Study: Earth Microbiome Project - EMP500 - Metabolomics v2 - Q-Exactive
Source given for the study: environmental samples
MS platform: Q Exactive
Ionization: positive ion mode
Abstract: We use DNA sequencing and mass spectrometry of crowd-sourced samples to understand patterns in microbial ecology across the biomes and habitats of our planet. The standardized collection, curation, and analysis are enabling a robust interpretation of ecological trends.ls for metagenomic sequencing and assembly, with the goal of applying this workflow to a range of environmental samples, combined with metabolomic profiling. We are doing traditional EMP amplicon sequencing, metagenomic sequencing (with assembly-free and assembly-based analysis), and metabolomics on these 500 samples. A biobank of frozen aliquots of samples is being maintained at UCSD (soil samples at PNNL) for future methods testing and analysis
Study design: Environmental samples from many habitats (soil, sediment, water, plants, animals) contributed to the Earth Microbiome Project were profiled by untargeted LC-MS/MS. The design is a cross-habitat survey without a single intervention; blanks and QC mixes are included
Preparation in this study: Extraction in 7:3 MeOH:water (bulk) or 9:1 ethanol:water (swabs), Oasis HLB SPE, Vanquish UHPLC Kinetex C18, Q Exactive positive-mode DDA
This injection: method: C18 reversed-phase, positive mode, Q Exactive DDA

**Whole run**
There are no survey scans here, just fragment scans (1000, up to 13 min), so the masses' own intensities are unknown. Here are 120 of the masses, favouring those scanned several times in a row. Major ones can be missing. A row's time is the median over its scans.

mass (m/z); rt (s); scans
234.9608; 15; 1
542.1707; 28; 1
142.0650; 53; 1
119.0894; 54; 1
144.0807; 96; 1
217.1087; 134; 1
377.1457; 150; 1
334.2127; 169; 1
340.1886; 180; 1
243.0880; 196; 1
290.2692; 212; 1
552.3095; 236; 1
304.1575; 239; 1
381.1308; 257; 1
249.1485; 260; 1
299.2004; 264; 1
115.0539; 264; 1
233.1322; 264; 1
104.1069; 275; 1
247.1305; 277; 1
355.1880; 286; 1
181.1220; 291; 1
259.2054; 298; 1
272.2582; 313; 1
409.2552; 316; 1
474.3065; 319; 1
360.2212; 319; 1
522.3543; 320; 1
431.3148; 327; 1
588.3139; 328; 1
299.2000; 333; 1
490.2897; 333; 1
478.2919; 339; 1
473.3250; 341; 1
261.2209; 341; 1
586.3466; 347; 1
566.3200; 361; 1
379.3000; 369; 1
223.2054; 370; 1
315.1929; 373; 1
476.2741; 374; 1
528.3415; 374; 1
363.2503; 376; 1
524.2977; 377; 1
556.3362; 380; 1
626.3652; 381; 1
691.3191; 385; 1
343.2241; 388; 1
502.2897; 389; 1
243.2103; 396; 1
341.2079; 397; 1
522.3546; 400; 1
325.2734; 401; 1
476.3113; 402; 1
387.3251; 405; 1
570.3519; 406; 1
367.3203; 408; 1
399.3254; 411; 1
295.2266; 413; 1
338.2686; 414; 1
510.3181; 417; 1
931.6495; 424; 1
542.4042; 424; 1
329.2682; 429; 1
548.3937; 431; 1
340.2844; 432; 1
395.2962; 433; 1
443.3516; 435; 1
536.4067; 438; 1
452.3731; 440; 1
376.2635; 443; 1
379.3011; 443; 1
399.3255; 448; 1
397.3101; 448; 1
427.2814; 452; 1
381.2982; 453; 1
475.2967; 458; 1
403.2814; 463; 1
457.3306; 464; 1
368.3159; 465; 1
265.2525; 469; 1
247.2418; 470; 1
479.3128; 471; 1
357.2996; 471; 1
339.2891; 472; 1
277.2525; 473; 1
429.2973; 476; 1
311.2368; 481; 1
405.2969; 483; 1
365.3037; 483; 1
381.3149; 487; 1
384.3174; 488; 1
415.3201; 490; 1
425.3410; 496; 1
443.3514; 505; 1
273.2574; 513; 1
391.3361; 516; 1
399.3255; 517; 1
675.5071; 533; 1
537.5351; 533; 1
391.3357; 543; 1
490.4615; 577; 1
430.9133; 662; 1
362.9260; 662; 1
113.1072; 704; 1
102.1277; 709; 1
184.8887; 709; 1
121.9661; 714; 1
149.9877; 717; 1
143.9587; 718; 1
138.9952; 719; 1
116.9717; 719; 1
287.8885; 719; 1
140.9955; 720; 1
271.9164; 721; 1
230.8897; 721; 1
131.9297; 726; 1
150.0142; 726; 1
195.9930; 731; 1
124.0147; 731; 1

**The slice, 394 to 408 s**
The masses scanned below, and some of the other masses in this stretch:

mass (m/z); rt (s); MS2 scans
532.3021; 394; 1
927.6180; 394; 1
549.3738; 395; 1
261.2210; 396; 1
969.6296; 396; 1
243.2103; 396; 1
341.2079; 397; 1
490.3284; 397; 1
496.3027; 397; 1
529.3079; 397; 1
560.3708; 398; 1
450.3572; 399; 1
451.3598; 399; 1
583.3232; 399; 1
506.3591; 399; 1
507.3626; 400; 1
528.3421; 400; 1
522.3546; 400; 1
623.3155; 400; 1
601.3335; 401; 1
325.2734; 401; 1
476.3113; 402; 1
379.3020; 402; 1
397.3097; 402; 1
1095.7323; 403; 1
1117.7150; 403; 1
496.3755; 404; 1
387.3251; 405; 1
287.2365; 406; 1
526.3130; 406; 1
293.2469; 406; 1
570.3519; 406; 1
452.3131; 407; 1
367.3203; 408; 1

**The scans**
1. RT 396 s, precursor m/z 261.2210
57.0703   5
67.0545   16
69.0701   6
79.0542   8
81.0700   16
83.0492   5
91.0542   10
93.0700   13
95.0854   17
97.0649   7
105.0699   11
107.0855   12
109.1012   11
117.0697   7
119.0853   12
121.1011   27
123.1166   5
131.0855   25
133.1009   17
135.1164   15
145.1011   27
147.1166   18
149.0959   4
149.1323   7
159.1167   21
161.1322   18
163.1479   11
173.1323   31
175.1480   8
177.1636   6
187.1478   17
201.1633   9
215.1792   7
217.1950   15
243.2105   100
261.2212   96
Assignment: A weak lead: FA 18:3, C18H30O2, [M+H-H2O]+.
Peaks: 57.0703 = C4H9+ | 67.0545 = C5H7+ loss of C13H22O | 69.0701 = C5H9+ loss of C13H20O | 79.0542 = C6H7+ loss of C12H22O | 81.0700 = C6H9+ loss of C12H20O | 83.0492 = C5H7O+ loss of C13H22 | 91.0542 = C7H7+ loss of C11H22O | 93.0700 = C7H9+ loss of C11H20O | 95.0854 = C7H11+ loss of C11H18O | 97.0649 = C6H9O+ loss of C12H20 | 105.0699 = C8H9+ loss of C10H20O | 107.0855 = C8H11+ loss of C10H18O | 109.1012 = C8H13+ loss of C10H16O | 117.0697 = C9H9+ loss of C9H20O | 119.0853 = C9H11+ loss of C9H18O | 121.1011 = C9H13+ loss of C9H16O | 123.1166 = C9H15+ loss of C9H14O | 131.0855 = C10H11+ loss of C8H18O | 133.1009 = C10H13+ loss of C8H16O | 135.1164 = C10H15+ loss of C8H14O | 145.1011 = C11H13+ loss of C7H16O | 147.1166 = C11H15+ loss of C7H14O | 149.0959 = C10H13O+ loss of C8H16 | 149.1323 = C11H17+ loss of C7H12O | 159.1167 = C12H15+ loss of C6H14O | 161.1322 = C12H17+ loss of C6H12O | 163.1479 = C12H19+ loss of C6H10O | 173.1323 = C13H17+ loss of C5H12O | 175.1480 = C13H19+ loss of C5H10O | 177.1636 = C13H21+ loss of C5H8O | 187.1478 = C14H19+ loss of C4H10O | 201.1633 = C15H21+ loss of C3H8O | 215.1792 = C16H23+ loss of C2H6O | 217.1950 = C16H25+ loss of C2H4O | 243.2105 = C18H27+ loss of H2O | 261.2212 = precursor

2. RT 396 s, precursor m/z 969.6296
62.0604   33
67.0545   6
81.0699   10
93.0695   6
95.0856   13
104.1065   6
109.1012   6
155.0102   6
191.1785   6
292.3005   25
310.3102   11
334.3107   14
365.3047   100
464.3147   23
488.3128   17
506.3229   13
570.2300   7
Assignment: By mass alone: 109.1012 C8H13+, 104.1065 C5H14NO+, 95.0856 C7H11+, 93.0695 C7H9+, 81.0699 C6H9+, 67.0545 C5H7+, 62.0604 C2H8NO+.

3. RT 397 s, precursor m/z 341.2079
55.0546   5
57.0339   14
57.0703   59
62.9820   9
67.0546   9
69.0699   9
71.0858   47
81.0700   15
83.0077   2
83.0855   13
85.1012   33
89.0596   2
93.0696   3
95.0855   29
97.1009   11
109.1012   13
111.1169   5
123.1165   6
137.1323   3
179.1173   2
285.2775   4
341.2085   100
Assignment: By mass alone: 123.1165 C9H15+, 111.1169 C8H15+, 109.1012 C8H13+, 97.1009 C7H13+, 95.0855 C7H11+, 85.1012 C6H13+, 83.0855 C6H11+, 81.0700 C6H9+, 71.0858 C5H11+, 69.0699 C5H9+, 67.0546 C5H7+, 57.0339 C3H5O+, 55.0546 C4H7+.

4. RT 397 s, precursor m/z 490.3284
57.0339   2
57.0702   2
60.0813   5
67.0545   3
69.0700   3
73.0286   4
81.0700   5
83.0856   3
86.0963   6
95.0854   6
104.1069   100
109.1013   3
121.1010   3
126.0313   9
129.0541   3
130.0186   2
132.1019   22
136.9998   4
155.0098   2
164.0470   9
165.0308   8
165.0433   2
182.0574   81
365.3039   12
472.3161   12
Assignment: Best ion formula, uncertain: C25H49NO6P+.
Peaks: 60.0813 = C3H10N+ | 73.0286 = C3H5O2+ | 81.0700 = C6H9+ | 86.0963 = C5H12N+ | 95.0854 = C7H11+ | 104.1069 = C5H14NO+ | 126.0313 = C2H9NO3P+ | 132.1019 = C6H14NO2+ | 164.0470 = C5H11NO3P+ | 165.0308 = C5H10O4P+ | 182.0574 = C5H13NO4P+ | 365.3039 = C23H41O3+ loss of C2H8NO3P

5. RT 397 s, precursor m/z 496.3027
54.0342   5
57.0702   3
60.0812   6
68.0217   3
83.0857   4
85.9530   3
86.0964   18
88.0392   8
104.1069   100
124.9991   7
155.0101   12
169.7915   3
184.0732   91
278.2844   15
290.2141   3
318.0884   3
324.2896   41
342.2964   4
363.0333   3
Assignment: Likely the lipid PC 15:0 (C23H46NO8P, [M+H]+).
Peaks: 54.0342 = C3H4N+ | 60.0812 = C3H10N+ | 83.0857 = C6H11+ | 86.0964 = C5H12N+ | 88.0392 = C3H6NO2+ | 104.1069 = C5H14NO+ | 124.9991 = C2H6O4P+ | 155.0101 = C3H8O5P+ | 184.0732 = C5H15NO4P+ | 278.2844 = C19H36N+ | 324.2896 = C20H38NO2+ loss of C3H9O6P

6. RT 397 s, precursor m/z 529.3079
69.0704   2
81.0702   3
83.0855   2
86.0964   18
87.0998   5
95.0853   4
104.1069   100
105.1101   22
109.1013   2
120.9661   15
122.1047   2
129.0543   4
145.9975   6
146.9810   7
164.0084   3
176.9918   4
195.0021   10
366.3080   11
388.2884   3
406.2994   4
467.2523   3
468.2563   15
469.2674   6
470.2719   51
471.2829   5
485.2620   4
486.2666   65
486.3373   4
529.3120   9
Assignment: By mass alone: 104.1069 C5H14NO+, 86.0964 C5H12N+.

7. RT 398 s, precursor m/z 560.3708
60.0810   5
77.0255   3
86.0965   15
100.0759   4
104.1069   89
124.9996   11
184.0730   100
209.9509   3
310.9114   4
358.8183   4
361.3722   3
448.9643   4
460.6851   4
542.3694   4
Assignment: Lipid: LPC 21:3 (C29H54NO7P, [M+H]+).
Peaks: 60.0810 = C3H10N+ | 86.0965 = C5H12N+ | 104.1069 = C5H14NO+ | 124.9996 = C2H6O4P+ | 184.0730 = C5H15NO4P+

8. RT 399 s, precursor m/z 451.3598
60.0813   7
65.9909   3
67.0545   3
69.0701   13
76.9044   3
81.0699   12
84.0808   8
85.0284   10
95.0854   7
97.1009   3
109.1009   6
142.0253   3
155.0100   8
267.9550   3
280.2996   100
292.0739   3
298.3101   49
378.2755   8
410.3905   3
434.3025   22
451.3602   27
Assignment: Best ion formula, uncertain: C27H48NO4+. The selected precursor is its M+1 isotope peak.

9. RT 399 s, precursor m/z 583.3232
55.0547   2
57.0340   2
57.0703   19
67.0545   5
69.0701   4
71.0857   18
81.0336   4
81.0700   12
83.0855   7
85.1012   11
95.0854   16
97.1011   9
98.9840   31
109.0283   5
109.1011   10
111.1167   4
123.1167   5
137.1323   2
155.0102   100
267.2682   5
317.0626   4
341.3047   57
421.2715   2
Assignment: Likely the lipid LPI 18:0 (C27H53O12P, [M+H-H2O]+).
Peaks: 57.0703 = C4H9+ | 67.0545 = C5H7+ | 69.0701 = C5H9+ | 71.0857 = C5H11+ | 81.0700 = C6H9+ | 83.0855 = C6H11+ | 85.1012 = C6H13+ | 95.0854 = C7H11+ | 97.1011 = C7H13+ | 98.9840 = H4O4P+ | 109.0283 = C6H5O2+ | 109.1011 = C8H13+ | 111.1167 = C8H15+ | 123.1167 = C9H15+ | 155.0102 = C3H8O5P+ | 267.2682 = C18H35O+ | 317.0626 = C9H18O10P+ | 341.3047 = C21H41O3+

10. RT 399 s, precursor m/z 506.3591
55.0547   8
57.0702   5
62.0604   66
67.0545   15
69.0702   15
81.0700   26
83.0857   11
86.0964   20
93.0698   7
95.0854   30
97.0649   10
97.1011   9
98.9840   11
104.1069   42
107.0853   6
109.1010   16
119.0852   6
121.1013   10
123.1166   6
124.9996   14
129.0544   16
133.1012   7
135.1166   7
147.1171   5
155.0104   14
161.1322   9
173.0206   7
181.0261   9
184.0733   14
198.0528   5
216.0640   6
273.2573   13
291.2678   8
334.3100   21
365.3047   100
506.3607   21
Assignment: Ion C26H53NO6P+, likely [M+H]+ of C26H52NO6P; structure open. Class: Glycerophospholipids.
Peaks: 55.0547 = C4H7+ | 57.0702 = C4H9+ | 62.0604 = C2H8NO+ | 67.0545 = C5H7+ | 69.0702 = C5H9+ | 81.0700 = C6H9+ | 83.0857 = C6H11+ | 86.0964 = C5H12N+ | 93.0698 = C7H9+ | 95.0854 = C7H11+ | 97.0649 = C6H9O+ | 97.1011 = C7H13+ | 98.9840 = H4O4P+ | 104.1069 = C5H14NO+ | 107.0853 = C8H11+ | 109.1010 = C8H13+ | 119.0852 = C9H11+ | 121.1013 = C9H13+ | 123.1166 = C9H15+ | 124.9996 = C2H6O4P+ | 129.0544 = C6H9O3+ | 133.1012 = C10H13+ | 135.1166 = C10H15+ | 147.1171 = C11H15+ | 155.0104 = C3H8O5P+ | 161.1322 = C12H17+ | 173.0206 = C3H10O6P+ | 181.0261 = C5H10O5P+ | 184.0733 = C5H15NO4P+ | 198.0528 = C5H13NO5P+ | 273.2573 = C20H33+ | 291.2678 = C20H35O+ | 334.3100 = C22H40NO+ | 365.3047 = C23H41O3+ | 506.3607 = precursor

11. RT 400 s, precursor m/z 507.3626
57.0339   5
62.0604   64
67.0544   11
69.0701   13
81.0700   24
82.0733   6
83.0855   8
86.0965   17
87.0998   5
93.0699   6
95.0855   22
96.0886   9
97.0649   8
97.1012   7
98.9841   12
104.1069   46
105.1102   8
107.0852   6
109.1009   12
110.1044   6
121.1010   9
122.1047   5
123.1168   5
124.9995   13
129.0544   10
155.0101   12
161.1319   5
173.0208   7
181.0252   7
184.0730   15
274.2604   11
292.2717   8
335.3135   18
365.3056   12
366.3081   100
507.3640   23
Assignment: Best ion formula, uncertain: C26H53NO6P+. The selected precursor is its M+1 isotope peak.

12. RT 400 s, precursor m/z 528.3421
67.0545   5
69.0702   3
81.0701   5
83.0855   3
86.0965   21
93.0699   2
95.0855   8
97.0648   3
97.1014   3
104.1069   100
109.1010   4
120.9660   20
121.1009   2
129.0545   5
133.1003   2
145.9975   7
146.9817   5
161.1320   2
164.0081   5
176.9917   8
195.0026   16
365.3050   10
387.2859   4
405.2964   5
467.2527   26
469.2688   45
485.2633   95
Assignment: Comes out with scan 10, and together they fit one molecule, C26H52NO6P, as [M+H]+ there and [M+Na]+ here. Likely the lipid LPC O-18:2 (C26H52NO6P, [M+Na]+).
Peaks: 67.0545 = C5H7+ | 81.0701 = C6H9+ | 86.0965 = C5H12N+ | 95.0855 = C7H11+ | 104.1069 = C5H14NO+ | 129.0545 = C6H9O3+ | 145.9975 = C2H6NNaO3P+ | 146.9817 = C2H5NaO4P+ | 164.0081 = C2H8NNaO4P+ | 176.9917 = C3H7NaO5P+ | 195.0026 = C3H9NaO6P+ | 365.3050 = C23H41O3+ | 469.2688 = C23H43NaO6P+ loss of C3H9N

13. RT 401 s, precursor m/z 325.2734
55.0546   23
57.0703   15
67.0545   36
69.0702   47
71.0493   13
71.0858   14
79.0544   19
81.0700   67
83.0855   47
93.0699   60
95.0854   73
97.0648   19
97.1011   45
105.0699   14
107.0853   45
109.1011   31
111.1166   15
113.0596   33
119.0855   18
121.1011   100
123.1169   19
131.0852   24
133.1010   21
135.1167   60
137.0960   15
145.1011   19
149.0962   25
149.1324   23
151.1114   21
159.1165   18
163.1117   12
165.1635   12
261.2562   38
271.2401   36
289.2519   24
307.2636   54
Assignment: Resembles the [M+H]+ spectrum of FA 20:3 (m/z 307.2632); the precursor differs by +H2O. That gives C20H37O3+. Likely change: water added: a hydrated form, or a less dehydrated ion of the same compound. The link is tentative.
Peaks: 55.0546 = C4H7+ | 57.0703 = C4H9+ | 67.0545 = C5H7+ | 69.0702 = C5H9+ | 71.0858 = C5H11+ | 79.0544 = C6H7+ | 81.0700 = C6H9+ | 83.0855 = C6H11+ | 93.0699 = C7H9+ | 95.0854 = C7H11+ | 97.0648 = C6H9O+ | 97.1011 = C7H13+ | 105.0699 = C8H9+ | 107.0853 = C8H11+ | 109.1011 = C8H13+ | 111.1166 = C8H15+ | 119.0855 = C9H11+ | 121.1011 = C9H13+ | 123.1169 = C9H15+ | 131.0852 = C10H11+ | 133.1010 = C10H13+ | 135.1167 = C10H15+ loss of C10H22O3 | 137.0960 = C9H13O+ loss of C11H24O2 | 145.1011 = C11H13+ | 149.0962 = C10H13O+ | 149.1324 = C11H17+ loss of C9H20O3 | 151.1114 = C10H15O+ loss of C10H22O2 | 159.1165 = C12H15+ | 163.1117 = C11H15O+ | 289.2519 = C20H33O+ loss of 2 H2O | 307.2636 = C20H35O2+ loss of H2O

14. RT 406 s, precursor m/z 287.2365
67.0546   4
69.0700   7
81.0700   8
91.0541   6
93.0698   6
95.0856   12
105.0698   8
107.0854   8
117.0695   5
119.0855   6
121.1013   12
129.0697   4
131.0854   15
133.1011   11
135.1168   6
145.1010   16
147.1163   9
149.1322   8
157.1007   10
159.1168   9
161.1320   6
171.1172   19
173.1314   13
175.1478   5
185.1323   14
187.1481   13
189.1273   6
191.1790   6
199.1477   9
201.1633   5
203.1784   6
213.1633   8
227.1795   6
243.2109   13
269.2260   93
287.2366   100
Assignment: Ion formula C20H31O+; adduct and structure open.
Peaks: 67.0546 = C5H7+ | 69.0700 = C5H9+ | 81.0700 = C6H9+ | 91.0541 = C7H7+ loss of C13H24O | 93.0698 = C7H9+ loss of C13H22O | 95.0856 = C7H11+ loss of C13H20O | 105.0698 = C8H9+ loss of C12H22O | 107.0854 = C8H11+ loss of C12H20O | 117.0695 = C9H9+ loss of C11H22O | 119.0855 = C9H11+ loss of C11H20O | 121.1013 = C9H13+ loss of C11H18O | 129.0697 = C10H9+ loss of C10H22O | 131.0854 = C10H11+ loss of C10H20O | 133.1011 = C10H13+ loss of C10H18O | 135.1168 = C10H15+ loss of C10H16O | 145.1010 = C11H13+ loss of C9H18O | 147.1163 = C11H15+ loss of C9H16O | 149.1322 = C11H17+ loss of C9H14O | 157.1007 = C12H13+ loss of C8H18O | 159.1168 = C12H15+ loss of C8H16O | 161.1320 = C12H17+ loss of C8H14O | 171.1172 = C13H15+ loss of C7H16O | 173.1314 = C13H17+ loss of C7H14O | 175.1478 = C13H19+ loss of C7H12O | 185.1323 = C14H17+ loss of C6H14O | 187.1481 = C14H19+ loss of C6H12O | 189.1273 = C13H17O+ loss of C7H14 | 191.1790 = C14H23+ loss of C6H8O | 199.1477 = C15H19+ loss of C5H12O | 201.1633 = C15H21+ loss of C5H10O | 203.1784 = C15H23+ loss of C5H8O | 213.1633 = C16H21+ loss of C4H10O | 227.1795 = C17H23+ loss of C3H8O | 243.2109 = C18H27+ loss of C2H4O | 269.2260 = C20H29+ loss of H2O | 287.2366 = precursor

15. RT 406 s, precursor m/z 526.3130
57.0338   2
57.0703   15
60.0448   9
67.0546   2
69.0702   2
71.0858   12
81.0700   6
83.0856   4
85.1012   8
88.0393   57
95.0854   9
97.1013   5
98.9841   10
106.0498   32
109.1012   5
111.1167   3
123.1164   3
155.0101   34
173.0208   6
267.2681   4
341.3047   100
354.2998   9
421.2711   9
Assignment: [M+H]+ of C24H48NO9P. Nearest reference: LPS 18:0; the fit is partial.
Peaks: 95.0854 = C7H11+ | 97.1013 = C7H13+ | 98.9841 = H4O4P+ | 106.0498 = C3H8NO3+ | 109.1012 = C8H13+ | 111.1167 = C8H15+ | 123.1164 = C9H15+ | 155.0101 = C3H8O5P+ | 173.0208 = C3H10O6P+ | 267.2681 = C18H35O+ | 341.3047 = C21H41O3+ loss of C3H8NO6P | 354.2998 = C21H40NO3+ loss of C3H9O6P | 421.2711 = C21H42O6P+ loss of C3H7NO3

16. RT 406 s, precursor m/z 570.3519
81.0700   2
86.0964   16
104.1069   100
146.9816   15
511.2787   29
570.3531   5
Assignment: A weak lead: LPC 20:2, C28H54NO7P, [M+Na]+.
Peaks: 86.0964 = C5H12N+ | 104.1069 = C5H14NO+ | 146.9816 = C2H5NaO4P+ | 511.2787 = C25H45NaO7P+ loss of C3H9N | 570.3531 = precursor

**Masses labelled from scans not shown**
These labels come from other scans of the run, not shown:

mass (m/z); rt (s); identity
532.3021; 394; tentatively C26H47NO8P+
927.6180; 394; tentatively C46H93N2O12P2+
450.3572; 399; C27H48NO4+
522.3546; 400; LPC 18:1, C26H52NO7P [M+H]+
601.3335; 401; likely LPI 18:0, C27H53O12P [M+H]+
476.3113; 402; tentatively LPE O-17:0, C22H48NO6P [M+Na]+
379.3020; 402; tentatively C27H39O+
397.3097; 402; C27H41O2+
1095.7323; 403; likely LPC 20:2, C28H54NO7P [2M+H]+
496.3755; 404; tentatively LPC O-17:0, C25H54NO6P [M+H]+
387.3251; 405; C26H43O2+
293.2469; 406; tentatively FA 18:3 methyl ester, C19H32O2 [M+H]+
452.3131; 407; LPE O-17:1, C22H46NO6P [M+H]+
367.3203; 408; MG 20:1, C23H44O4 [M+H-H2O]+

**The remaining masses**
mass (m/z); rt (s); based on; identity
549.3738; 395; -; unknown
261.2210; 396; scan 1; tentatively FA 18:3, C18H30O2 [M+H-H2O]+
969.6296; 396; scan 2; unknown
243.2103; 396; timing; probably [M+H-2H2O]+ of the molecule that gives 261.2210 (tentatively FA 18:3)
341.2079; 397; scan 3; unknown
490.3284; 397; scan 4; tentatively C25H49NO6P+
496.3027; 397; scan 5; likely PC 15:0, C23H46NO8P [M+H]+
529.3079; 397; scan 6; unknown
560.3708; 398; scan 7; LPC 21:3, C29H54NO7P [M+H]+
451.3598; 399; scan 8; perhaps an isotope peak of C27H48NO4+
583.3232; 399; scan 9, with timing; probably [M+H-H2O]+ of the molecule that gives 601.3335 (likely LPI 18:0)
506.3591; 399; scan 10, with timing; probably [M+H]+ of the molecule that gives 528.3421 (likely LPC O-18:2)
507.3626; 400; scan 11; perhaps an isotope peak of C26H53NO6P+
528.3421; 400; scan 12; likely LPC O-18:2, C26H52NO6P [M+Na]+
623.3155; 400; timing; probably [M+Na]+ of the molecule that gives 601.3335 (likely LPI 18:0)
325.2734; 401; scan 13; C20H37O3+
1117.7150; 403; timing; probably [2M+Na]+ of the molecule that gives 1095.7323 (likely LPC 20:2)
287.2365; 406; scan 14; C20H31O+
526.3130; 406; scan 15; tentatively LPS 18:0 or an isomer, C24H48NO9P [M+H]+
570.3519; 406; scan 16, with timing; probably [M+Na]+ of the molecule that gives 1095.7323 (likely LPC 20:2)

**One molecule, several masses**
- At 396 s, 2 masses probably come from one molecule, tentatively FA 18:3 (C18H30O2): 261.2210 [M+H-H2O]+ and 243.2103 [M+H-2H2O]+.
- At 400 s, 2 masses probably come from one molecule, likely LPC O-18:2 (C26H52NO6P): 528.3421 [M+Na]+ and 506.3591 [M+H]+.
- At 401 s, 3 masses probably come from one molecule, likely LPI 18:0 (C27H53O12P): 601.3335 [M+H]+, 623.3155 [M+Na]+ and 583.3232 [M+H-H2O]+.
- At 403 s, 3 masses probably come from one molecule, likely LPC 20:2 (C28H54NO7P): 1095.7323 [2M+H]+, 570.3519 [M+Na]+ and 1117.7150 [2M+Na]+.